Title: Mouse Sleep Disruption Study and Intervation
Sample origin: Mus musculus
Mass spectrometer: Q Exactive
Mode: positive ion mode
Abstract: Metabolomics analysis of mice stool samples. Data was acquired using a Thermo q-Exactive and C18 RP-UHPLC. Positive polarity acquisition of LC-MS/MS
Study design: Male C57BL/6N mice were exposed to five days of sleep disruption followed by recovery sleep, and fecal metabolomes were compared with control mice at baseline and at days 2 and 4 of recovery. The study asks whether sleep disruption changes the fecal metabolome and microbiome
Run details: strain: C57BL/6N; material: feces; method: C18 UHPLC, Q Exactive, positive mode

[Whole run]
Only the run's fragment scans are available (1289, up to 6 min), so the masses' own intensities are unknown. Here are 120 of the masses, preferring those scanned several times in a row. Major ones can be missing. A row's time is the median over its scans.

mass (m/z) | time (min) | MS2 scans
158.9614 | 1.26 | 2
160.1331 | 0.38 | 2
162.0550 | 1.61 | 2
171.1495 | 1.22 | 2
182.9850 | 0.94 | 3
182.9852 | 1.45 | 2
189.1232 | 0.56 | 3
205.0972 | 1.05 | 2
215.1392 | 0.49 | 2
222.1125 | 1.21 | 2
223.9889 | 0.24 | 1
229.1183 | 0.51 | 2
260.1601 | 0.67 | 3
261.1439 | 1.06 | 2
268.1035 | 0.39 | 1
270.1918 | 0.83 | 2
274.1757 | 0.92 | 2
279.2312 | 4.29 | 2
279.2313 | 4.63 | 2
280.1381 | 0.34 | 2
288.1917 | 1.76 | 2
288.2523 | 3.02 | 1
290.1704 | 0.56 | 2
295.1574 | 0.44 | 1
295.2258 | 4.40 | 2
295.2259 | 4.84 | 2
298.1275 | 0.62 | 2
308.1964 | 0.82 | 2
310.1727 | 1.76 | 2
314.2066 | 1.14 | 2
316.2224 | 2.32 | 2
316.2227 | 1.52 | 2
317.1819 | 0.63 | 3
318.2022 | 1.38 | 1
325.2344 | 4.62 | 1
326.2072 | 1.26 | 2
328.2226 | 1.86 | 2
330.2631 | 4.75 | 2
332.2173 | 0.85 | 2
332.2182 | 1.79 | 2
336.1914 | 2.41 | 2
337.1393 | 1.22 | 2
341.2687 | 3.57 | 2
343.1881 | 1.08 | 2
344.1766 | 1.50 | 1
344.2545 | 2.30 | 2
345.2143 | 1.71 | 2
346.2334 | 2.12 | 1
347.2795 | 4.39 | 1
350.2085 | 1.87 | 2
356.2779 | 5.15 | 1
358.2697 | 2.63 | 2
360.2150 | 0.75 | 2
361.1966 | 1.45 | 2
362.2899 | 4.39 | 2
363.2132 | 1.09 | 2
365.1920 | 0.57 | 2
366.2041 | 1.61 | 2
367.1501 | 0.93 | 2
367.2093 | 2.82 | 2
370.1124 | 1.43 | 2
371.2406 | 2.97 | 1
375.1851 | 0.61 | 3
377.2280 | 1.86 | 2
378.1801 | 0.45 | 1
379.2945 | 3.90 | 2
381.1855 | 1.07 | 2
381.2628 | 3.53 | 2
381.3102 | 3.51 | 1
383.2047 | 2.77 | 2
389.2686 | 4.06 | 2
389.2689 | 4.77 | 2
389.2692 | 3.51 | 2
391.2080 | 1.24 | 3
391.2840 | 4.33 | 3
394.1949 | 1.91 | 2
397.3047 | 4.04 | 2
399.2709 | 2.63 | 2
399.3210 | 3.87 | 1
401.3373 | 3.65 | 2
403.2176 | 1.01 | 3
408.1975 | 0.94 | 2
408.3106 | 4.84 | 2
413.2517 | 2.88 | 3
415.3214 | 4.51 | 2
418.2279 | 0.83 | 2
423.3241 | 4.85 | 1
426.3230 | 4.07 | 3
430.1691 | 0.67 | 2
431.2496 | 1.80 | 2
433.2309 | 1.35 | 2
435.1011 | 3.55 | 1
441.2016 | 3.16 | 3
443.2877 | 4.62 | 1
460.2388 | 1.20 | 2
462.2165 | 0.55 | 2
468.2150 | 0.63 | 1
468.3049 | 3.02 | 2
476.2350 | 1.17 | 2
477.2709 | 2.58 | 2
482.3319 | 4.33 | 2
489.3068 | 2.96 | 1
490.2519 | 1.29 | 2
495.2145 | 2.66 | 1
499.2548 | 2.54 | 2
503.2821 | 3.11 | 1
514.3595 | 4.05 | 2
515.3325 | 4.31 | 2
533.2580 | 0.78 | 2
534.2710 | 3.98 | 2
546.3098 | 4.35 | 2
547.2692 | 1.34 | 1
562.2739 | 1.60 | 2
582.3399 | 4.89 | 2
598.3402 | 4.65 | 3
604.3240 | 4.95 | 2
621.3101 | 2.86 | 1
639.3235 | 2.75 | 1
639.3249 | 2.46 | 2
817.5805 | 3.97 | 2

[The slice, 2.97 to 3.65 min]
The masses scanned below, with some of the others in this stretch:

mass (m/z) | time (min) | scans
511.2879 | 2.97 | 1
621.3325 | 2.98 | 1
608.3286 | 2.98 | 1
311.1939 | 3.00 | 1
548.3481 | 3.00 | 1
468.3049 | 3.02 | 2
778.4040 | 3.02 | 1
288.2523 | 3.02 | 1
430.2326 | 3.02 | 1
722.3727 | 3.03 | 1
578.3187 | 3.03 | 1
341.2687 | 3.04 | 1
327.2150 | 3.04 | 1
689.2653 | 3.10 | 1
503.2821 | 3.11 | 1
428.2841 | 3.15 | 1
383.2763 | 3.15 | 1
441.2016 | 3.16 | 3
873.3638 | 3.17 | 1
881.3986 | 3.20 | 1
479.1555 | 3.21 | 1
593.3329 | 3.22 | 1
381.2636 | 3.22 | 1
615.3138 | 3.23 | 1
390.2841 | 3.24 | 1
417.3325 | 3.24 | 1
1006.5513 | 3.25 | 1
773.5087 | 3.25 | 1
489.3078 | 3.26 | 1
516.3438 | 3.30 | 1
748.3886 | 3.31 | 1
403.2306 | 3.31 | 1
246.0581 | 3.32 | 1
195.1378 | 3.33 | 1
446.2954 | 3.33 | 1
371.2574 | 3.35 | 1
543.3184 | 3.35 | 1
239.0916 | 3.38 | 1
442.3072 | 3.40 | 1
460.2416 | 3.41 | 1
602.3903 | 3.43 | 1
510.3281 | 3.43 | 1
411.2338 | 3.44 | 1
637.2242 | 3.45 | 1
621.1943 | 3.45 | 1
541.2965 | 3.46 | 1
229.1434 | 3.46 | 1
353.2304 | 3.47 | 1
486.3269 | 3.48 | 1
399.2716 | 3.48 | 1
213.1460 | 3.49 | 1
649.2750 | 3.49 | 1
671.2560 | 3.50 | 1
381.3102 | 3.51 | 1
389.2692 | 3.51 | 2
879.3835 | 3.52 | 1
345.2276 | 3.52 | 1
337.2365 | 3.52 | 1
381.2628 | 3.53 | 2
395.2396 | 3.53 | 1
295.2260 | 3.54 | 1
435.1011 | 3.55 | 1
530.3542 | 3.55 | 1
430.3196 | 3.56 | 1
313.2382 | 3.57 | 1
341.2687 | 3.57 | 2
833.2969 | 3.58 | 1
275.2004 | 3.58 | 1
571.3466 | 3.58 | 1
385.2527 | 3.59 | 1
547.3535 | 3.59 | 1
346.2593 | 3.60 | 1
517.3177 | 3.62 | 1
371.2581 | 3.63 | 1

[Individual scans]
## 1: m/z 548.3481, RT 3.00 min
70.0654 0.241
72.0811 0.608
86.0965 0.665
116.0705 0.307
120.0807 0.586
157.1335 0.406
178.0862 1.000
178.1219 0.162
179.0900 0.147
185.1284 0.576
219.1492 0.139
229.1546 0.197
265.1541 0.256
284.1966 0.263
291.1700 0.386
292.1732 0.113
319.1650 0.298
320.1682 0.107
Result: Fragments with one fitting formula: 116.0705 C5H10NO2+, 86.0965 C5H12N+, 72.0811 C4H10N+, 70.0654 C4H8N+. Often a marker: 86.0965 (leucine or isoleucine immonium), 70.0654 (proline immonium); isomers are possible. Ranked ion formulas (unconfirmed): C33H46N3O4+, score 0.13. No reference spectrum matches.

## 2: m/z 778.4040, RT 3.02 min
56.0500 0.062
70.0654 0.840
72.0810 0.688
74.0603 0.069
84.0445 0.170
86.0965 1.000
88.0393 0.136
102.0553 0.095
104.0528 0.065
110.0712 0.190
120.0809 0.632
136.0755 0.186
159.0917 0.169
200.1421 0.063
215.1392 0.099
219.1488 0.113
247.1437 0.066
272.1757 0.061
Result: Fragments with one fitting formula: 159.0917 C10H11N2+, 102.0553 C4H8NO2+, 88.0393 C3H6NO2+, 86.0965 C5H12N+, 84.0445 C4H6NO+, 74.0603 C3H8NO+, 72.0810 C4H10N+, 70.0654 C4H8N+, 56.0500 C3H6N+. Often a marker: 159.0917 (tryptophan immonium), 86.0965 (leucine or isoleucine immonium), 84.0445 (glutamate or glutamine fragment); isomers are possible. Formula: undetermined. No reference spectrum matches.

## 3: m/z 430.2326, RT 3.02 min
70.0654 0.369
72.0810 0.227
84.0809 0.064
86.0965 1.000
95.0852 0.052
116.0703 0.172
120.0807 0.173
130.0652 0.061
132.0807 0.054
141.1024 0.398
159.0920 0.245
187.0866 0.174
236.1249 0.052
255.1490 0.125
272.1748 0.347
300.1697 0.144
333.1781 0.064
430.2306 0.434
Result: Fragments with one fitting formula: 132.0807 C9H10N+, 130.0652 C9H8N+, 116.0703 C5H10NO2+, 95.0852 C7H11+, 86.0965 C5H12N+, 84.0809 C5H10N+, 72.0810 C4H10N+, 70.0654 C4H8N+. Often a marker: 86.0965 (leucine or isoleucine immonium), 70.0654 (proline immonium); isomers are possible. Ranked ion formulas (unconfirmed): C23H32N3O5+, score 0.25. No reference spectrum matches.

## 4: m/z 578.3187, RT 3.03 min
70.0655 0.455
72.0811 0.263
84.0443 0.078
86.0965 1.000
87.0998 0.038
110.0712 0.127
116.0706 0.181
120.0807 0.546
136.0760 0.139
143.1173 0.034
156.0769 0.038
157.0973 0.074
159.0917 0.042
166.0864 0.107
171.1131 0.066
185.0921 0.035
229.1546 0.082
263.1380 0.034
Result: Composition C28H44N5O8+; not identified further. This scan alone may not settle the call. Confidence 0.94.
Assigned peaks:
- 70.0655 C4H8N+
- 72.0811 C4H10N+
- 84.0443 C4H6NO+
- 86.0965 C5H12N+
- 110.0712 C5H8N3+
- 116.0706 C5H10NO2+
- 136.0760 C8H10NO+
- 157.0973 C7H13N2O2+
- 159.0917 C10H11N2+
- 166.0864 C9H12NO2+
- 171.1131 C8H15N2O2+
- 229.1546 C11H21N2O3+

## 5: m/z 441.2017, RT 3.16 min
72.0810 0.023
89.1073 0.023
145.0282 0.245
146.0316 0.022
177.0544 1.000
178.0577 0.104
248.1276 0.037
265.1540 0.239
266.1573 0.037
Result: Level 2: Diferuloyl putrescine | C24H28N2O6 | [M+H]+ | COc1cc(C=CC(=O)NCCCCNC(=O)C=Cc2ccc(O)c(OC)c2)ccc1O.
Assigned peaks:
- 145.0282 C9H5O2+
- 177.0544 C10H9O3+ feruloyl acylium
- 248.1276 C14H18NO3+ (C10H11NO3 lost)
- 265.1540 C14H21N2O3+ (C10H8O3 lost)

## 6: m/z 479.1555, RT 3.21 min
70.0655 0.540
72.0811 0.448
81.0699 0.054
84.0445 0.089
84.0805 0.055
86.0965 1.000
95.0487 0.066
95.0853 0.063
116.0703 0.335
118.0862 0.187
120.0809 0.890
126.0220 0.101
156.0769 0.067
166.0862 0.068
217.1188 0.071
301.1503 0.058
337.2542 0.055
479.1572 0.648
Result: Appears at about the same time as scan 5, and together they fit one molecule, C24H28N2O6, as [M+H]+ there and [M+K]+ here. From this scan alone: Fragments with one fitting formula: 118.0862 C5H12NO2+, 116.0703 C5H10NO2+, 95.0853 C7H11+, 86.0965 C5H12N+, 84.0805 C5H10N+, 84.0445 C4H6NO+, 81.0699 C6H9+, 72.0811 C4H10N+, 70.0655 C4H8N+. Often a marker: 86.0965 (leucine or isoleucine immonium), 70.0655 (proline immonium); isomers are possible. Formula: undetermined. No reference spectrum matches.

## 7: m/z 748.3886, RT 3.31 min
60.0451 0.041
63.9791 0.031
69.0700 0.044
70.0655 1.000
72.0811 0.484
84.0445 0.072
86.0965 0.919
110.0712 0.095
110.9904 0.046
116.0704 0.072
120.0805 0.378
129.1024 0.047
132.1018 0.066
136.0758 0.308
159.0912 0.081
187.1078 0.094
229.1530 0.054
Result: Fragments with one fitting formula: 159.0912 C10H11N2+, 116.0704 C5H10NO2+, 86.0965 C5H12N+, 84.0445 C4H6NO+, 72.0811 C4H10N+, 70.0655 C4H8N+. Often a marker: 86.0965 (leucine or isoleucine immonium), 70.0655 (proline immonium); isomers are possible. Formula: undetermined. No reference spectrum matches.

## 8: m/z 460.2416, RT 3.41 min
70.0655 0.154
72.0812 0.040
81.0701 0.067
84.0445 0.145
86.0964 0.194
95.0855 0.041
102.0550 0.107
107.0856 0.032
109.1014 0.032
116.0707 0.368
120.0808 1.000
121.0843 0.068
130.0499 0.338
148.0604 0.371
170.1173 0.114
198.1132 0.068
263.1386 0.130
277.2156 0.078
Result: Tentative composition C19H34N5O8+. This spectrum alone may not be enough to confirm it. Confidence 0.53.
Assigned peaks:
- 70.0655 C4H8N+
- 72.0812 C4H10N+
- 81.0701 C6H9+
- 84.0445 C4H6NO+
- 86.0964 C5H12N+
- 95.0855 C7H11+
- 102.0550 C4H8NO2+
- 116.0707 C5H10NO2+
- 130.0499 C5H8NO3+
- 148.0604 C5H10NO4+
- 170.1173 C9H16NO2+
- 198.1132 C10H16NO3+
- 263.1386 C14H19N2O3+ (C5H15N3O5 lost)

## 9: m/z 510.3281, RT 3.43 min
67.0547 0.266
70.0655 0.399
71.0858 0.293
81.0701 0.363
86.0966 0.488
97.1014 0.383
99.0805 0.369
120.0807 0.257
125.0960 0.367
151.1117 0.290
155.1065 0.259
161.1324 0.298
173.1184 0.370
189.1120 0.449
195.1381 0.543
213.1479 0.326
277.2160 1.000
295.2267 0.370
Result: Composition C24H48NO10+; not identified further. This scan alone may not settle the call. Confidence 0.91.
Assigned peaks:
- 67.0547 C5H7+
- 71.0858 C5H11+
- 81.0701 C6H9+
- 97.1014 C7H13+
- 99.0805 C6H11O+
- 125.0960 C8H13O+
- 151.1117 C10H15O+
- 155.1065 C9H15O2+
- 161.1324 C12H17+
- 173.1184 C9H17O3+
- 189.1120 C9H17O4+
- 195.1381 C12H19O2+
- 213.1479 C12H21O3+
- 277.2160 C18H29O2+

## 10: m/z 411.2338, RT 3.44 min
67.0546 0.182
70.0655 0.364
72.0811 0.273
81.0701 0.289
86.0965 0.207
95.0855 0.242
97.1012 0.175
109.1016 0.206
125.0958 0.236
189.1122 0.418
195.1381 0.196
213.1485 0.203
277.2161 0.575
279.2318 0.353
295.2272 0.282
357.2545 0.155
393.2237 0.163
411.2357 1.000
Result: Precursor loses H2O to 393.2237. Fragments with one fitting formula: 109.1016 C8H13+, 97.1012 C7H13+, 95.0855 C7H11+, 86.0965 C5H12N+, 81.0701 C6H9+, 72.0811 C4H10N+, 70.0655 C4H8N+, 67.0546 C5H7+. Often a marker: 86.0965 (leucine or isoleucine immonium), 70.0655 (proline immonium); isomers are possible. Formula: undetermined. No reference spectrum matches.

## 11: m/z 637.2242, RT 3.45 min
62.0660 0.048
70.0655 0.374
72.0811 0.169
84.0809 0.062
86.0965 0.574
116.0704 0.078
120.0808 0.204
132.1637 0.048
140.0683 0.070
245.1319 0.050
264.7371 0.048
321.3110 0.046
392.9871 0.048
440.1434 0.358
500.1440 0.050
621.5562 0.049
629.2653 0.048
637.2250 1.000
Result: Fragments with one fitting formula: 116.0704 C5H10NO2+, 86.0965 C5H12N+, 84.0809 C5H10N+, 72.0811 C4H10N+, 70.0655 C4H8N+. Often a marker: 86.0965 (leucine or isoleucine immonium), 70.0655 (proline immonium); isomers are possible. Formula: undetermined. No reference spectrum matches.

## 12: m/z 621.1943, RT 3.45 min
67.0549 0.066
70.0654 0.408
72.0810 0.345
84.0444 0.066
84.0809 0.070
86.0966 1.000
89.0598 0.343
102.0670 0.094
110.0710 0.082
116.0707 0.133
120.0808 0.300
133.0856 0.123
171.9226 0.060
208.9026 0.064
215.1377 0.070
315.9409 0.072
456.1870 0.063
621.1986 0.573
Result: Fragments with one fitting formula: 116.0707 C5H10NO2+, 89.0598 C4H9O2+, 86.0966 C5H12N+, 84.0809 C5H10N+, 84.0444 C4H6NO+, 72.0810 C4H10N+, 70.0654 C4H8N+, 67.0549 C5H7+. Often a marker: 89.0598 (polyethylene glycol unit), 86.0966 (leucine or isoleucine immonium), 70.0654 (proline immonium); isomers are possible. Formula: undetermined. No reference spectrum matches.

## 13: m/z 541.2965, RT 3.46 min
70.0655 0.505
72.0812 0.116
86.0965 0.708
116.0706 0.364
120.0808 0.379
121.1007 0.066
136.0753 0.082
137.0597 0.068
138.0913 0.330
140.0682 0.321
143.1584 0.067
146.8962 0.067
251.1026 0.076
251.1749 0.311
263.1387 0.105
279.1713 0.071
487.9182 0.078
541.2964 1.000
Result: Fragments with one fitting formula: 121.1007 C9H13+, 116.0706 C5H10NO2+, 86.0965 C5H12N+, 72.0812 C4H10N+, 70.0655 C4H8N+. Often a marker: 86.0965 (leucine or isoleucine immonium), 70.0655 (proline immonium); isomers are possible. Formula: undetermined. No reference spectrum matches.

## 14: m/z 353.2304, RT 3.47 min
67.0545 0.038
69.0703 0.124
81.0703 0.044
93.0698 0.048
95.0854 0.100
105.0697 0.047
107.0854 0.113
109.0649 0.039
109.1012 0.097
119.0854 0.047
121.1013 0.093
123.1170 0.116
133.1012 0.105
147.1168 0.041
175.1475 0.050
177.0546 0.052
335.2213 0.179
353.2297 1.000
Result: Precursor loses H2O to 335.2213. Fragments with one fitting formula: 147.1168 C11H15+, 133.1012 C10H13+, 123.1170 C9H15+, 121.1013 C9H13+, 119.0854 C9H11+, 109.1012 C8H13+, 107.0854 C8H11+, 105.0697 C8H9+, 95.0854 C7H11+, 93.0698 C7H9+, 81.0703 C6H9+, 69.0703 C5H9+, 67.0545 C5H7+. Formula: undetermined. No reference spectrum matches.

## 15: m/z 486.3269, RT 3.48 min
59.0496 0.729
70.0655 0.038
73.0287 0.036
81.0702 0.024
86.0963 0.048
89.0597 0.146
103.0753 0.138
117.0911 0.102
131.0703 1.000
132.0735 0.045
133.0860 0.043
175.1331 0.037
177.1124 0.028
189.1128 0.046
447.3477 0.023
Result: Tentative composition C22H48NO10+. This spectrum alone may not be enough to confirm it. Confidence 0.55.
Assigned peaks:
- 59.0496 C3H7O+
- 89.0597 C4H9O2+
- 103.0753 C5H11O2+
- 117.0911 C6H13O2+
- 131.0703 C6H11O3+
- 133.0860 C6H13O3+
- 189.1128 C9H17O4+

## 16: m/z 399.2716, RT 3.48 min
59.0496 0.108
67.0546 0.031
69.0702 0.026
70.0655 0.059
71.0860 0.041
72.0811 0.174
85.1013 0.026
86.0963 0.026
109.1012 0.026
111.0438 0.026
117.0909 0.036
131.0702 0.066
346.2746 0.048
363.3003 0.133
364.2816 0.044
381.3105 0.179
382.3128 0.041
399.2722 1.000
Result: Fragments with one fitting formula: 109.1012 C8H13+, 86.0963 C5H12N+, 85.1013 C6H13+, 72.0811 C4H10N+, 71.0860 C5H11+, 70.0655 C4H8N+, 69.0702 C5H9+, 67.0546 C5H7+, 59.0496 C3H7O+. Often a marker: 70.0655 (proline immonium); isomers are possible. Formula: undetermined. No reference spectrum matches.

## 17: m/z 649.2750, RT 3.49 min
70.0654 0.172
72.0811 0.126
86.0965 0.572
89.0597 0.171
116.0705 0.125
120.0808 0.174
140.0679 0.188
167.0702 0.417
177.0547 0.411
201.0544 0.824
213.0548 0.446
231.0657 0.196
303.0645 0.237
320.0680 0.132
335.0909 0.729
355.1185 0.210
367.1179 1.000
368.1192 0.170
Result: Likely formula C35H40N2O10 ([M+H]+, ion C35H41N2O10+). Confidence 0.83.
Candidates for C35H40N2O10 [M+H]+, with the chance of each:
- COc1cc(C=CC(=O)NCCCCNC(=O)C=Cc2cc(OC)c3c(c2)C(CO)C(c2cc(OC)c(O)c(OC)c2)O3)ccc1O (in silico), p=0.10
- something else, p=0.90
Assigned peaks:
- 70.0654 C4H8N+
- 72.0811 C4H10N+
- 86.0965 C5H12N+
- 116.0705 C5H10NO2+
- 167.0702 C9H11O3+
- 177.0547 C10H9O3+
- 201.0544 C12H9O3+
- 213.0548 C13H9O3+
- 231.0657 C13H11O4+
- 303.0645 C19H11O4+
- 320.0680 C19H12O5+•
- 335.0909 C20H15O5+
- 355.1185 C20H19O6+
- 367.1179 C21H19O6+

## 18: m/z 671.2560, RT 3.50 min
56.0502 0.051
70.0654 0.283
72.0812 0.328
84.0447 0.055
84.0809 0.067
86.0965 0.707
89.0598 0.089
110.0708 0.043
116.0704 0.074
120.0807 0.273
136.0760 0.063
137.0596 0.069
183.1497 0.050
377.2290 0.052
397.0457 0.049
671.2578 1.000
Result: Appears at about the same time as scan 17, and together they fit one molecule, C35H40N2O10, as [M+H]+ there and [M+Na]+ here. That would make the ion C35H40N2NaO10+.
Assigned peaks:
- 56.0502 C3H6N+
- 70.0654 C4H8N+
- 72.0812 C4H10N+
- 84.0447 C4H6NO+
- 84.0809 C5H10N+
- 86.0965 C5H12N+
- 116.0704 C5H10NO2+
- 136.0760 C8H10NO+
- 137.0596 C8H9O2+
- 183.1497 C10H19N2O+
- 671.2578 precursor

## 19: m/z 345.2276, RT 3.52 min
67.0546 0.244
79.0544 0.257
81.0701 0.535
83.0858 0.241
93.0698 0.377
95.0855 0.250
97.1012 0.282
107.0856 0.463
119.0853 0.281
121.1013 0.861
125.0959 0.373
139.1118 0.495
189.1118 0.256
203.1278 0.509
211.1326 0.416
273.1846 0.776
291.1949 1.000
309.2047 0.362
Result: Precursor loses 3 H2O to 291.1949. Fragments with one fitting formula: 121.1013 C9H13+, 119.0853 C9H11+, 107.0856 C8H11+, 97.1012 C7H13+, 95.0855 C7H11+, 93.0698 C7H9+, 83.0858 C6H11+, 81.0701 C6H9+, 79.0544 C6H7+, 67.0546 C5H7+. Formula: undetermined. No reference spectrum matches.

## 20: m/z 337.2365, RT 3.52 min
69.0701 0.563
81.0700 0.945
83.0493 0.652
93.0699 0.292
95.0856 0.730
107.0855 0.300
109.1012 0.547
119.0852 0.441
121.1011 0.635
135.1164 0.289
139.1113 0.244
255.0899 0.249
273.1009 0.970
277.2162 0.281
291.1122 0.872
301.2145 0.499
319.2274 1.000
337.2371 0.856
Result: Precursor loses H2O to 319.2274, 2 H2O to 301.2145, C2H4O2 to 277.2162. Fragments with one fitting formula: 135.1164 C10H15+, 121.1011 C9H13+, 119.0852 C9H11+, 109.1012 C8H13+, 107.0855 C8H11+, 95.0856 C7H11+, 93.0699 C7H9+, 81.0700 C6H9+, 69.0701 C5H9+. Formula: undetermined. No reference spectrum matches.

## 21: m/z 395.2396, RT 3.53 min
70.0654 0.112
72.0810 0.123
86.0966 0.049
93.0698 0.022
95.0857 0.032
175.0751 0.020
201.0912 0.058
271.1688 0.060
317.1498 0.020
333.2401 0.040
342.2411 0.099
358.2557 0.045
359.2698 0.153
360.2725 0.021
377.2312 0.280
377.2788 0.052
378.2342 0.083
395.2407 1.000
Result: Precursor loses H2O to 377.2312. Fragments with one fitting formula: 95.0857 C7H11+, 93.0698 C7H9+, 86.0966 C5H12N+, 72.0810 C4H10N+, 70.0654 C4H8N+. Often a marker: 86.0966 (leucine or isoleucine immonium), 70.0654 (proline immonium); isomers are possible. Formula: undetermined. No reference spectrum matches.

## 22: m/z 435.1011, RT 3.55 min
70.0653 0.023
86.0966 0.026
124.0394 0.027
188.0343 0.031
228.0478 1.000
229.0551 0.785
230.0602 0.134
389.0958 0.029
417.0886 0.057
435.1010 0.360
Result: Ranked ion formulas (unconfirmed): C23H19N2O5S+, score 0.37. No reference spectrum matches.

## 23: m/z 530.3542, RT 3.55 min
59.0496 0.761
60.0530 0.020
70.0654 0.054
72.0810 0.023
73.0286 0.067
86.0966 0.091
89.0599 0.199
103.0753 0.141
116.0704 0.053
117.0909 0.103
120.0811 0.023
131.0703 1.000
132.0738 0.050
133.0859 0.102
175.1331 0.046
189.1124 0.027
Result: Tentative composition C24H52NO11+. Confidence 0.61.
Assigned peaks:
- 59.0496 C3H7O+
- 73.0286 C3H5O2+
- 89.0599 C4H9O2+
- 103.0753 C5H11O2+
- 117.0909 C6H13O2+
- 131.0703 C6H11O3+
- 133.0859 C6H13O3+
- 175.1331 C9H19O3+

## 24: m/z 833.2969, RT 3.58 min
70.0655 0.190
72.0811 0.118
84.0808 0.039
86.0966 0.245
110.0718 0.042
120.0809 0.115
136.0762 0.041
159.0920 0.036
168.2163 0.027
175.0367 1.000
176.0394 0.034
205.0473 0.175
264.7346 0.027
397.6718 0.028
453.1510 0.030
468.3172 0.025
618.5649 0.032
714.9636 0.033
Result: Fragments with one fitting formula: 86.0966 C5H12N+, 72.0811 C4H10N+, 70.0655 C4H8N+. Often a marker: 86.0966 (leucine or isoleucine immonium), 70.0655 (proline immonium); isomers are possible. Formula: undetermined. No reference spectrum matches.

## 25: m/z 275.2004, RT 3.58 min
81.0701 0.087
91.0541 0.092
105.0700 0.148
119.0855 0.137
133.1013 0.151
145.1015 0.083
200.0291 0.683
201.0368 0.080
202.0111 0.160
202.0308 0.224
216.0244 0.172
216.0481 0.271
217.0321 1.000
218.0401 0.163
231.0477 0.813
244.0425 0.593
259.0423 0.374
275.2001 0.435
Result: Composition C18H27O2+; not identified further. This scan alone may not settle the call. Much of the strong signal is not assigned to this ion.

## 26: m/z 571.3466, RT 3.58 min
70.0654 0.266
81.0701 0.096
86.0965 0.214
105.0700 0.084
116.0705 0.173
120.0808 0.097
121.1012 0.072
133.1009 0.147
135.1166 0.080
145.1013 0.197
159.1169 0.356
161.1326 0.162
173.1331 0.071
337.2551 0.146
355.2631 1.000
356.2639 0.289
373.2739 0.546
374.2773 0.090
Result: Fragments with one fitting formula: 173.1331 C13H17+, 161.1326 C12H17+, 159.1169 C12H15+, 145.1013 C11H13+, 135.1166 C10H15+, 133.1009 C10H13+, 121.1012 C9H13+, 116.0705 C5H10NO2+, 105.0700 C8H9+, 86.0965 C5H12N+, 81.0701 C6H9+, 70.0654 C4H8N+. Often a marker: 86.0965 (leucine or isoleucine immonium), 70.0654 (proline immonium); isomers are possible. Formula: undetermined. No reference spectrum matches.

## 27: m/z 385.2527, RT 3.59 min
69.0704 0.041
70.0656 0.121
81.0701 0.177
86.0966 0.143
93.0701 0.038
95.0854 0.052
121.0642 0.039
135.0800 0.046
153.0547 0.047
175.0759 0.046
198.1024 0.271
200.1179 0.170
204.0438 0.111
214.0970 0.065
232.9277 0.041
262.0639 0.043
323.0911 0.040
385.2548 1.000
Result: Fragments with one fitting formula: 95.0854 C7H11+, 93.0701 C7H9+, 86.0966 C5H12N+, 81.0701 C6H9+, 70.0656 C4H8N+, 69.0704 C5H9+. Often a marker: 86.0966 (leucine or isoleucine immonium), 70.0656 (proline immonium); isomers are possible. Formula: undetermined. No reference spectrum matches.

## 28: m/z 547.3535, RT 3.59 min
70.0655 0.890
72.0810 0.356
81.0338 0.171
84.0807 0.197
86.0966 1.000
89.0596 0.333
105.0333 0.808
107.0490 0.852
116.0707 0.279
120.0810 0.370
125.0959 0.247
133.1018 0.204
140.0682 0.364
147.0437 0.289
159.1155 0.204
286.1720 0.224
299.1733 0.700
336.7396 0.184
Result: Fragments with one fitting formula: 133.1018 C10H13+, 116.0707 C5H10NO2+, 89.0596 C4H9O2+, 86.0966 C5H12N+, 84.0807 C5H10N+, 72.0810 C4H10N+, 70.0655 C4H8N+. Often a marker: 89.0596 (polyethylene glycol unit), 86.0966 (leucine or isoleucine immonium), 84.0807 (lysine or pipecolate immonium); isomers are possible. Ranked ion formulas (unconfirmed): C34H47N2O4+, score 0.18. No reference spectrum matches.

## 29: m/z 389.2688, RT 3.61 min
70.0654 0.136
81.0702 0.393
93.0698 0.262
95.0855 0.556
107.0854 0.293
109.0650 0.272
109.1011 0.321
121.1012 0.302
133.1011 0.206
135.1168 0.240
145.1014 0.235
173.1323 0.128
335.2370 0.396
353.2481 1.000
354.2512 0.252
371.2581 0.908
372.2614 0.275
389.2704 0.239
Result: Precursor loses H2O to 371.2581, 2 H2O to 353.2481, 3 H2O to 335.2370. Fragments with one fitting formula: 173.1323 C13H17+, 145.1014 C11H13+, 135.1168 C10H15+, 133.1011 C10H13+, 121.1012 C9H13+, 109.1011 C8H13+, 107.0854 C8H11+, 95.0855 C7H11+, 93.0698 C7H9+, 81.0702 C6H9+, 70.0654 C4H8N+. Formula: undetermined. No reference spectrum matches.

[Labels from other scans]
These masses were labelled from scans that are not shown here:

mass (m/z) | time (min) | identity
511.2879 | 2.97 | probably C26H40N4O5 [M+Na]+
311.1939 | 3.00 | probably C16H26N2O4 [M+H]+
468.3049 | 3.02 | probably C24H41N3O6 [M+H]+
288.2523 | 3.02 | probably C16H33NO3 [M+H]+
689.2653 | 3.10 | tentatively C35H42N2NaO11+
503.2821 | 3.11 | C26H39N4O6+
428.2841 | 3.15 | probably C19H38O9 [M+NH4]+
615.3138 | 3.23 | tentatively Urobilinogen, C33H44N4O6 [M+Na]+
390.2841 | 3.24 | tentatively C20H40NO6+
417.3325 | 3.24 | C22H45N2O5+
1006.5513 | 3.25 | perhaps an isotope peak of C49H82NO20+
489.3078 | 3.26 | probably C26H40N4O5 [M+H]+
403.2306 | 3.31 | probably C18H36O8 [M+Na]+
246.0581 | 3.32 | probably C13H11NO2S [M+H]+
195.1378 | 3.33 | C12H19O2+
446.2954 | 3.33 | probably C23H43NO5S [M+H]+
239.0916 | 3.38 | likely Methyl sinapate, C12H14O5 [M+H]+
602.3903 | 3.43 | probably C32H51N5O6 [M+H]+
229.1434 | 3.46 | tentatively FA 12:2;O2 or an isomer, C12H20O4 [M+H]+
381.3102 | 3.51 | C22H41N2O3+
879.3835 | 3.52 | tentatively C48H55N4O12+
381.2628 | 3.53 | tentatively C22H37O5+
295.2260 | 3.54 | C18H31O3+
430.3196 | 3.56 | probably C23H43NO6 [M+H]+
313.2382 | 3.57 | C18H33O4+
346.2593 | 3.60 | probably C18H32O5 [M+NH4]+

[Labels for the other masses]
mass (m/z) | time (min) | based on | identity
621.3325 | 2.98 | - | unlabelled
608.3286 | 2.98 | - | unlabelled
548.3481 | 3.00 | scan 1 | unlabelled
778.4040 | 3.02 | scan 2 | unlabelled
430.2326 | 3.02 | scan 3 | unlabelled
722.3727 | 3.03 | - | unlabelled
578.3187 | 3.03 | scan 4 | probably C28H44N5O8+
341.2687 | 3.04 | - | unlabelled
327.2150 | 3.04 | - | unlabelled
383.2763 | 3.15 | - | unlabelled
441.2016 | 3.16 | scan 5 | putatively Diferuloyl putrescine, C24H28N2O6 [M+H]+
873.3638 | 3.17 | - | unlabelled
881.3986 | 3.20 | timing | probably [2M+H]+ of the molecule that gives 441.2016 (putatively Diferuloyl putrescine)
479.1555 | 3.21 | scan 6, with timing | probably [M+K]+ of the molecule that gives 441.2016 (putatively Diferuloyl putrescine)
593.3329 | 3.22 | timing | probably [M+H]+ of the molecule that gives 615.3138 (tentatively Urobilinogen)
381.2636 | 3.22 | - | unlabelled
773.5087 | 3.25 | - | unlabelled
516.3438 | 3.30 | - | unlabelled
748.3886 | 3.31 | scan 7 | unlabelled
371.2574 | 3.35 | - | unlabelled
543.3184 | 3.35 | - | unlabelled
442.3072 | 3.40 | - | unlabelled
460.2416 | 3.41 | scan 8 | tentatively C19H34N5O8+
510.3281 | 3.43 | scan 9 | probably C24H48NO10+
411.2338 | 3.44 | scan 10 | unlabelled
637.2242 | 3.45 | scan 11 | unlabelled
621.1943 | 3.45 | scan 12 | unlabelled
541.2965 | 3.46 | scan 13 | unlabelled
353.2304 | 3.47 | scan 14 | unlabelled
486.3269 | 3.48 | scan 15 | tentatively C22H48NO10+
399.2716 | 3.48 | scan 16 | unlabelled
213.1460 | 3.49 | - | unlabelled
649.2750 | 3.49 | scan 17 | probably C35H40N2O10 [M+H]+
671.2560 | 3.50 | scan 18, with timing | probably [M+Na]+ of the molecule that gives 649.2750 (C35H40N2O10)
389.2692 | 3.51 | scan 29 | unlabelled
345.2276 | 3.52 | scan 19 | unlabelled
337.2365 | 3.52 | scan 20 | unlabelled
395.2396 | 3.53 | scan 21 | unlabelled
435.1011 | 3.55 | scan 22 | unlabelled
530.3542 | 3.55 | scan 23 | tentatively C24H52NO11+
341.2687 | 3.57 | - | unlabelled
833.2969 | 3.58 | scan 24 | unlabelled
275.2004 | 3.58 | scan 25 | probably C18H27O2+ (the spectrum may be mixed)
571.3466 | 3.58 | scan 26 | unlabelled
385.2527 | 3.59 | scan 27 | unlabelled
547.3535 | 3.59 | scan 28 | unlabelled
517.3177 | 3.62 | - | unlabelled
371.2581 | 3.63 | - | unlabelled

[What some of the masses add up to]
- At 3.16 min, 3 masses probably come from one molecule, putatively Diferuloyl putrescine (C24H28N2O6): 441.2016 [M+H]+, 479.1555 [M+K]+ and 881.3986 [2M+H]+.
- At 3.23 min, 2 masses probably come from one molecule, tentatively Urobilinogen (C33H44N4O6): 615.3138 [M+Na]+ and 593.3329 [M+H]+.
- At 3.49 min, 2 masses probably come from one molecule, C35H40N2O10: 649.2750 [M+H]+ and 671.2560 [M+Na]+.